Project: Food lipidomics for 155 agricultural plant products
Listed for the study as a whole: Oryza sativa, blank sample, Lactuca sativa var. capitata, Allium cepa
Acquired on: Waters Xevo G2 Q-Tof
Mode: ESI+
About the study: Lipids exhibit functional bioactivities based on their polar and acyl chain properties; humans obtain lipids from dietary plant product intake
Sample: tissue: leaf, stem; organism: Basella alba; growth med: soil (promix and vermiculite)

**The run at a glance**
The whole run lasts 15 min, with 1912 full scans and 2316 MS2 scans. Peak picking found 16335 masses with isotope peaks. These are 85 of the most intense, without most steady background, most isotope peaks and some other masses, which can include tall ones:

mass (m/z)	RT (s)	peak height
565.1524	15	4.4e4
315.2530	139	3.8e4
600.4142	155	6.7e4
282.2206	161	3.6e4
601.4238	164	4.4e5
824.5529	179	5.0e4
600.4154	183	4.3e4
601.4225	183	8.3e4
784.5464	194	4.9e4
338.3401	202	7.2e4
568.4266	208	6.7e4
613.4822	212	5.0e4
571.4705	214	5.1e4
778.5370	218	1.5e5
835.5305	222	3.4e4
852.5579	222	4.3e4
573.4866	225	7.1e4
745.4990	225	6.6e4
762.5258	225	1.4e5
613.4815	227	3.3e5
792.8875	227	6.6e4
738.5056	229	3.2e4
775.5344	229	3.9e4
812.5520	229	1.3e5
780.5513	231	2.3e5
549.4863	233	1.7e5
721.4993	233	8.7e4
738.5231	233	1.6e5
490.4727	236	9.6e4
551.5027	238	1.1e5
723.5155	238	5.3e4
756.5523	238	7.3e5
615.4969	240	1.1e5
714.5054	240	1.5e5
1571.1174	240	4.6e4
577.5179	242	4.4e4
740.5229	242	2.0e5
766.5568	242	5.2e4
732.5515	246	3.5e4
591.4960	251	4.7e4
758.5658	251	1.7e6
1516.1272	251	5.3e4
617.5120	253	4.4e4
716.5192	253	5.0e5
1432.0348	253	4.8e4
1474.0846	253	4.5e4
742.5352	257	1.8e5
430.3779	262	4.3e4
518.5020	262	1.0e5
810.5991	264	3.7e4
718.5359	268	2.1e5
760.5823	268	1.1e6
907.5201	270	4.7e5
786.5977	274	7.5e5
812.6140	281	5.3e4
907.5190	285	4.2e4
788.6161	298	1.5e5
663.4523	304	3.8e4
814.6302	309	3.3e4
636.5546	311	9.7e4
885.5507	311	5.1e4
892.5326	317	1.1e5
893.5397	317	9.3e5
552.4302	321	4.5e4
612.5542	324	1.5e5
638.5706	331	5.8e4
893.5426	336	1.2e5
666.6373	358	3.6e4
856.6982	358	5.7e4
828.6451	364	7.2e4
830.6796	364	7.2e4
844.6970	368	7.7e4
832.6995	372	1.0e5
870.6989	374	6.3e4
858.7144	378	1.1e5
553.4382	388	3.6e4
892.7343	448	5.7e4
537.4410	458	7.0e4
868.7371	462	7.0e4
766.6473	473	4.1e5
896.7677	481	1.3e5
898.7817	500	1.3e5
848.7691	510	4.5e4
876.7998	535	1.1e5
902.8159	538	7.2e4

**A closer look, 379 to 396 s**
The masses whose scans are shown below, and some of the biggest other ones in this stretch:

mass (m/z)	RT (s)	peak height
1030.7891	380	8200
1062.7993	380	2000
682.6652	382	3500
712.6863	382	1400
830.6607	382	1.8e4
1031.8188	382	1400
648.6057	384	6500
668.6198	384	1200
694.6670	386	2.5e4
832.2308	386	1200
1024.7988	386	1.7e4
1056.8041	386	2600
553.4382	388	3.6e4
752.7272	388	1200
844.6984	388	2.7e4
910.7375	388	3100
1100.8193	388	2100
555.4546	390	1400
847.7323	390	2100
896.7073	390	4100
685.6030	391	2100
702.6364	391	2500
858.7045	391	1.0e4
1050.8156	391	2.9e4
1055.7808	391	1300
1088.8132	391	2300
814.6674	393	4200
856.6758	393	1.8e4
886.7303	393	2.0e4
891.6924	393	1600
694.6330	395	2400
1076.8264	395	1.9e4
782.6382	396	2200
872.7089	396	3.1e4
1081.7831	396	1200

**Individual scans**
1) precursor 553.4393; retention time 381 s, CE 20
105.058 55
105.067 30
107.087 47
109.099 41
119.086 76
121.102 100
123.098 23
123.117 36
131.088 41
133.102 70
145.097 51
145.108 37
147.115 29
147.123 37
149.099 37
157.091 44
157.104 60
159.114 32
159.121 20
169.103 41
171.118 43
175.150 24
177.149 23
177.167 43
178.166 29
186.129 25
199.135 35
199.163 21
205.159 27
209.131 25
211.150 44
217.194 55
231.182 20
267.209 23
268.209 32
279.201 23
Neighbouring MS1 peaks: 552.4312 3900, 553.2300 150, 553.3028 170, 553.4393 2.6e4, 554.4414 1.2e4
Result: Best ion formula, uncertain: C40H57O+. Much of the strong signal is not assigned to this ion.

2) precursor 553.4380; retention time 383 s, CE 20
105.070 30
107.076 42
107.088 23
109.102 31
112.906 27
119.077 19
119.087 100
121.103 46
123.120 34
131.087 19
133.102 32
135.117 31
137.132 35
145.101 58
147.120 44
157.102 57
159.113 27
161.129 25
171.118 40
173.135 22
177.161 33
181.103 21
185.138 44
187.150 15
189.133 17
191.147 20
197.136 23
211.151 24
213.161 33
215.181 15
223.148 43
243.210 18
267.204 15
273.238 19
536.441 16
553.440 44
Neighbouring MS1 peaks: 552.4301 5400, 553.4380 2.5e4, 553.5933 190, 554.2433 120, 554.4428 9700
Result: Best ion formula, uncertain: C40H57O+.

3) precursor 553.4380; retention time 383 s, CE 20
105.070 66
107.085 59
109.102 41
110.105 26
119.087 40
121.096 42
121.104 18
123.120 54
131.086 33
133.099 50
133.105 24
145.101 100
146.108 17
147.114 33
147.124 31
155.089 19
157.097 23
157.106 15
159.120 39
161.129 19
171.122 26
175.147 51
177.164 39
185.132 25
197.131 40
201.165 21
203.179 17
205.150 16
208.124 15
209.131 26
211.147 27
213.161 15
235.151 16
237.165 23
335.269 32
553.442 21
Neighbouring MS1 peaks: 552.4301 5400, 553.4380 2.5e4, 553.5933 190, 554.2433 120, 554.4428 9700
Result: Best ion formula, uncertain: C40H57O+. Likely class: Prenol lipids.
Fragment ions:
- m/z 105.070 C8H9+
- m/z 107.085 C8H11+
- m/z 109.102 C8H13+
- m/z 119.087 C9H11+
- m/z 131.086 C10H11+
- m/z 145.101 C11H13+
- m/z 175.147 C13H19+
- m/z 177.164 C13H21+
- m/z 185.132 C14H17+
- m/z 201.165 C15H21+
- m/z 203.179 C15H23+
- m/z 211.147 C16H19+
- m/z 237.165 C18H21+
- m/z 553.442 precursor
Ranked candidates for C40H56O [M+H]+:
- beta-Cryptoxanthin, CC(C=CC=C(C)C=CC1=C(C)CCCC1(C)C)=CC=CC=C(C)C=CC=C(C)C=CC1=C(C)CC(O)CC1(C)C 0.26
- Rubixanthin, CC(C)=CCCC(C)=CC=CC(C)=CC=CC(C)=CC=CC=C(C)C=CC=C(C)C=CC1=C(C)CC(O)CC1(C)C 0.13
- Zeinoxanthin, CC(C=CC=C(C)C=CC1=C(C)CC(O)CC1(C)C)=CC=CC=C(C)C=CC=C(C)C=CC1C(C)=CCCC1(C)C 0.10
- Mutatochrome, CC(C=CC=C(C)C=CC1=C(C)CCCC1(C)C)=CC=CC=C(C)C=CC=C(C)C1C=C2C(C)(C)CCCC2(C)O1 0.06
- other 0.45

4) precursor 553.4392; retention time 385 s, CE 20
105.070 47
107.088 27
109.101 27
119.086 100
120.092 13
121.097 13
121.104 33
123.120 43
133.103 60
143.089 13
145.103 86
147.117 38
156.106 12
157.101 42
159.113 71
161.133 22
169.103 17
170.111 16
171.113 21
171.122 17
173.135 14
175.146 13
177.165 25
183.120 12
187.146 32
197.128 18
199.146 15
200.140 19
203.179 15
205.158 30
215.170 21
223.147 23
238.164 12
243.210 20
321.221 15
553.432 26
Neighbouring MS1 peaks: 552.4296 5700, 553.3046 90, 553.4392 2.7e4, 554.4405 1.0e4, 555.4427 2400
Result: Best ion formula, uncertain: C40H57O+. Much of the strong signal is not assigned to this ion.

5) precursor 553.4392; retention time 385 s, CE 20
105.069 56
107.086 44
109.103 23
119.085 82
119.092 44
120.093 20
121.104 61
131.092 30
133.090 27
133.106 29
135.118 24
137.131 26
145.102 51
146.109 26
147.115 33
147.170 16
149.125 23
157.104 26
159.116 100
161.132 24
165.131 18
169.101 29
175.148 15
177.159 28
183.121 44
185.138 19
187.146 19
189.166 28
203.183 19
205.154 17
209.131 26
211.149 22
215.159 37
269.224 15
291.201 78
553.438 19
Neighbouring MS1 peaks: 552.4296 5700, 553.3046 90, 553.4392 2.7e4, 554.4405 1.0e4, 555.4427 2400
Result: Best ion formula, uncertain: C40H57O+. A better scan would help confirm this. Much of the strong signal is not assigned to this ion.

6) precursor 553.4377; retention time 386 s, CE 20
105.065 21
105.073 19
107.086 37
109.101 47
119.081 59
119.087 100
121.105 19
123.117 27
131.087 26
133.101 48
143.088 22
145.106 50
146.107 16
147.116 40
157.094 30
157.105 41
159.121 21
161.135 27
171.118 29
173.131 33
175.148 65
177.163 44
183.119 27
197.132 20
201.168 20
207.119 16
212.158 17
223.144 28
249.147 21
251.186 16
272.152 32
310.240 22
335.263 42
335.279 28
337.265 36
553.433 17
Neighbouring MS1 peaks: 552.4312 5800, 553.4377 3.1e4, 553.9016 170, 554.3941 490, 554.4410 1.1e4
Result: Best ion formula, uncertain: C40H57O+. A better scan would help confirm this. Much of the strong signal is not assigned to this ion.

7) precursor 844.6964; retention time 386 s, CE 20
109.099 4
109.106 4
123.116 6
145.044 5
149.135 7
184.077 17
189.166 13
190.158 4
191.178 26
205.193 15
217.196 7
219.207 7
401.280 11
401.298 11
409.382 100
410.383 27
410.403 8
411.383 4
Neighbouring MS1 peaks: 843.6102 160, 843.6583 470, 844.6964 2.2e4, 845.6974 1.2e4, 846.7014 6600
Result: Tentatively CCCCCCCCC=CCCCCCCCC(=O)OCC1OC(OC2CCC3(C)C(=CCC4C3CCC3(C)C(C(C)CCC(C)C(C)C)CCC43)C2)C(O)C(O)C1O or a related isomer (C52H90O7, [M+NH4]+). A better scan would help confirm this.
Fragment ions:
- m/z 184.077 C12H10NO+
- m/z 190.158 C13H20N+
- m/z 191.178 C14H23+
- m/z 217.196 C16H25+
- m/z 409.382 C30H49+
- m/z 411.383 C26H51O3+

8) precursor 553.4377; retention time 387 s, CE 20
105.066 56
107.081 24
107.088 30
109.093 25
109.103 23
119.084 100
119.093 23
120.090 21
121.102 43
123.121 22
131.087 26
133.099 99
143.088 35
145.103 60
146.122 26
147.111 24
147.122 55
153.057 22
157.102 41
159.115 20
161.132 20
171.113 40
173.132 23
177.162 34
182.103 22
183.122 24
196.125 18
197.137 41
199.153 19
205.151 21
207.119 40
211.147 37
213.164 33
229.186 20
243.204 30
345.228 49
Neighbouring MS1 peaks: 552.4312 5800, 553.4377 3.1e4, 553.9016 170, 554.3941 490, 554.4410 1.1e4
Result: Best ion formula, uncertain: C40H57O+. Much of the strong signal is not assigned to this ion.

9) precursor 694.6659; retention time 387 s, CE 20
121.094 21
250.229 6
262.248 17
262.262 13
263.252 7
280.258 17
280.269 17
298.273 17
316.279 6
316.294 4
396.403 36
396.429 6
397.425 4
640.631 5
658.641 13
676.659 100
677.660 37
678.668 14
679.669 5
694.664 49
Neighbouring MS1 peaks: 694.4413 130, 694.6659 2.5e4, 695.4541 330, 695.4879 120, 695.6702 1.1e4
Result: Best ion formula, uncertain: C44H88NO4+. A better scan would help confirm this.

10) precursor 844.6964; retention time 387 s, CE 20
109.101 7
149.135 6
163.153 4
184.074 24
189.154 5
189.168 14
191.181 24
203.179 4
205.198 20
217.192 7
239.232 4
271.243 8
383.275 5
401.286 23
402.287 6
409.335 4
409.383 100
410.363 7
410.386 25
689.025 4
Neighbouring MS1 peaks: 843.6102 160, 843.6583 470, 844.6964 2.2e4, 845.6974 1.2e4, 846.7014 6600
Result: Tentatively CCCCCCCCC=CCCCCCCCC(=O)OCC1OC(OC2CCC3(C)C(=CCC4C3CCC3(C)C(C(C)CCC(C)C(C)C)CCC43)C2)C(O)C(O)C1O or a related isomer (C52H90O7, [M+NH4]+). A better scan would help confirm this.
Fragment ions:
- m/z 109.101 C8H13+
- m/z 203.179 C15H23+
- m/z 271.243 C20H31+
- m/z 383.275 C29H35+
- m/z 401.286 C29H37O+
- m/z 409.383 C30H49+
- m/z 410.363 C25H48NO3+

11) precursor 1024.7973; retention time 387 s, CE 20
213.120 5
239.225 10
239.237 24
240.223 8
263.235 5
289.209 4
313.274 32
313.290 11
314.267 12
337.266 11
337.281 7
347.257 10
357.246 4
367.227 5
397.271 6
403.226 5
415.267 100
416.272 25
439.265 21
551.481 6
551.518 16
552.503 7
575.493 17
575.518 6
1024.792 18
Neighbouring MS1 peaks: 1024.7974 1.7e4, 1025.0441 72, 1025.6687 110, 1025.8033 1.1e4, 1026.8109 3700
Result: Ion C59H110NO12+, likely [M+NH4]+ of C59H106O12; structure open. A better scan would help confirm this.
Fragment ions:
- m/z 239.237 C16H31O+
- m/z 263.235 C18H31O+
- m/z 313.274 C19H37O3+
- m/z 313.290 C23H37+
- m/z 314.267 C18H36NO3+
- m/z 347.257 C22H35O3+
- m/z 367.227 C24H31O3+
- m/z 397.271 C26H37O3+
- m/z 403.226 C27H31O3+
- m/z 415.267 C22H39O7+
- m/z 439.265 C31H35O2+
- m/z 1024.792 precursor

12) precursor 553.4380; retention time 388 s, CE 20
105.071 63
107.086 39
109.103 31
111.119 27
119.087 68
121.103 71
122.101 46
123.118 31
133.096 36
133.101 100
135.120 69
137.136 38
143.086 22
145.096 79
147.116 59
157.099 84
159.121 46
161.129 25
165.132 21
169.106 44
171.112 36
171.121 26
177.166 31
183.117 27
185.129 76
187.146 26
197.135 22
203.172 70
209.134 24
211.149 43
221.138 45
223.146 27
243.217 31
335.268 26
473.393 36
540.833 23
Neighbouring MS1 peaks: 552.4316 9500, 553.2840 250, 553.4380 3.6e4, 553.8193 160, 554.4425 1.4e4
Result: Best ion formula, uncertain: C40H57O+. Much of the strong signal is not assigned to this ion.

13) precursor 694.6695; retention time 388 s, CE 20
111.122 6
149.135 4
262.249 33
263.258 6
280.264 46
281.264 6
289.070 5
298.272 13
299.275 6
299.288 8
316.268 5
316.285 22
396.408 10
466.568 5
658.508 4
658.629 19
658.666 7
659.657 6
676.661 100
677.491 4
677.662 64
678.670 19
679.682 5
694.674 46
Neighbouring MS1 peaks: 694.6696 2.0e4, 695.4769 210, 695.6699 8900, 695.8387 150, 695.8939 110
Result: Best ion formula, uncertain: C44H88NO4+. A better scan would help confirm this.
Fragment ions:
- m/z 280.264 C18H34NO+
- m/z 316.285 C18H38NO3+
- m/z 676.661 C44H86NO3+ loss of H2O
- m/z 694.674 precursor

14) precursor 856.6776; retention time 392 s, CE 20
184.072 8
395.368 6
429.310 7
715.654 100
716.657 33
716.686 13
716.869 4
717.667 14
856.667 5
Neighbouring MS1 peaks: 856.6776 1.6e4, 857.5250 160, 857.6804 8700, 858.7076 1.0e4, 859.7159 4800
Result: The ion is C49H95NO8P+. Likely class: Glycerophospholipids.
Fragment ions:
- m/z 184.072 C5H15NO4P+
- m/z 395.368 C29H47+
- m/z 429.310 C24H46O4P+

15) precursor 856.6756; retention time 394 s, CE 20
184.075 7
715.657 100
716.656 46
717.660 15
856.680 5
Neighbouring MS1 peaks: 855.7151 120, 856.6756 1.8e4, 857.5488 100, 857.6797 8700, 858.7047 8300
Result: The ion is C49H95NO8P+. Likely class: Glycerophospholipids.
Fragment ions:
- m/z 715.657 C47H87O4+
- m/z 716.656 C46H86NO4+
- m/z 856.680 precursor

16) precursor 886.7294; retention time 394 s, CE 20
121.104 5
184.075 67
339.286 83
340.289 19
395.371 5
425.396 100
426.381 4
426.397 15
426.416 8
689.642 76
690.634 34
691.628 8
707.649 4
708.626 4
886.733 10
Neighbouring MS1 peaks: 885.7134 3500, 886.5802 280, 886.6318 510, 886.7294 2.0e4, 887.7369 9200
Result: Precursor ion composition C51H100NO10+; no structure assigned.
Fragment ions:
- m/z 425.396 C27H53O3+
- m/z 689.642 C45H85O4+
- m/z 690.634 C44H84NO4+
- m/z 691.628 C44H83O5+
- m/z 886.733 precursor

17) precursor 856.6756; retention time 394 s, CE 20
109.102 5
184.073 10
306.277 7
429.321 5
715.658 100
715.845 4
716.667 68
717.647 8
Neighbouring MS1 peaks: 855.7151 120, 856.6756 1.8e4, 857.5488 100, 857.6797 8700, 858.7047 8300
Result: The ion is C49H95NO8P+.
Fragment ions:
- m/z 109.102 C8H13+
- m/z 184.073 C5H15NO4P+
- m/z 306.277 C20H36NO+
- m/z 715.658 C47H87O4+
- m/z 716.667 C43H91NO4P+

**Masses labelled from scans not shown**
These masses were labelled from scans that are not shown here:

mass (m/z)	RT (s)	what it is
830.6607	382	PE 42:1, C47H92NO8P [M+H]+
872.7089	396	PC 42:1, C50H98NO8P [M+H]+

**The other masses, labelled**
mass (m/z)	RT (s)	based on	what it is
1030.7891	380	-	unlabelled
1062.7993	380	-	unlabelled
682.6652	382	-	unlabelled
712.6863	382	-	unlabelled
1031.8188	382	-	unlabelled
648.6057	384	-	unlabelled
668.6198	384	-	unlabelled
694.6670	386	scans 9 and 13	tentatively C44H88NO4+
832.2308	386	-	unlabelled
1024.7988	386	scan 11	probably C59H106O12 [M+NH4]+
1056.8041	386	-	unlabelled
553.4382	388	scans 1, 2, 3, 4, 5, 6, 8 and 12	tentatively C40H57O+ (the spectrum may be mixed)
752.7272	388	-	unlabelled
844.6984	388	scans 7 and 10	tentatively CCCCCCCCC=CCCCCCCCC(=O)OCC1OC(OC2CCC3(C)C(=CCC4C3CCC3(C)C(C(C)CCC(C)C(C)C)CCC43)C2)C(O)C(O)C1O or an isomer, C52H90O7 [M+NH4]+
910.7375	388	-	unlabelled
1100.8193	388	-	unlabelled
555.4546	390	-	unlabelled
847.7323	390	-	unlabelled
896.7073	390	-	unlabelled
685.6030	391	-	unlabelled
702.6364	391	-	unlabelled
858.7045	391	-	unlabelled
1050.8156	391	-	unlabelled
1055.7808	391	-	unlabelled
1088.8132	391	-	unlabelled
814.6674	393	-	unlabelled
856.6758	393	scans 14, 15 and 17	C49H95NO8P+
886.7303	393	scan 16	C51H100NO10+
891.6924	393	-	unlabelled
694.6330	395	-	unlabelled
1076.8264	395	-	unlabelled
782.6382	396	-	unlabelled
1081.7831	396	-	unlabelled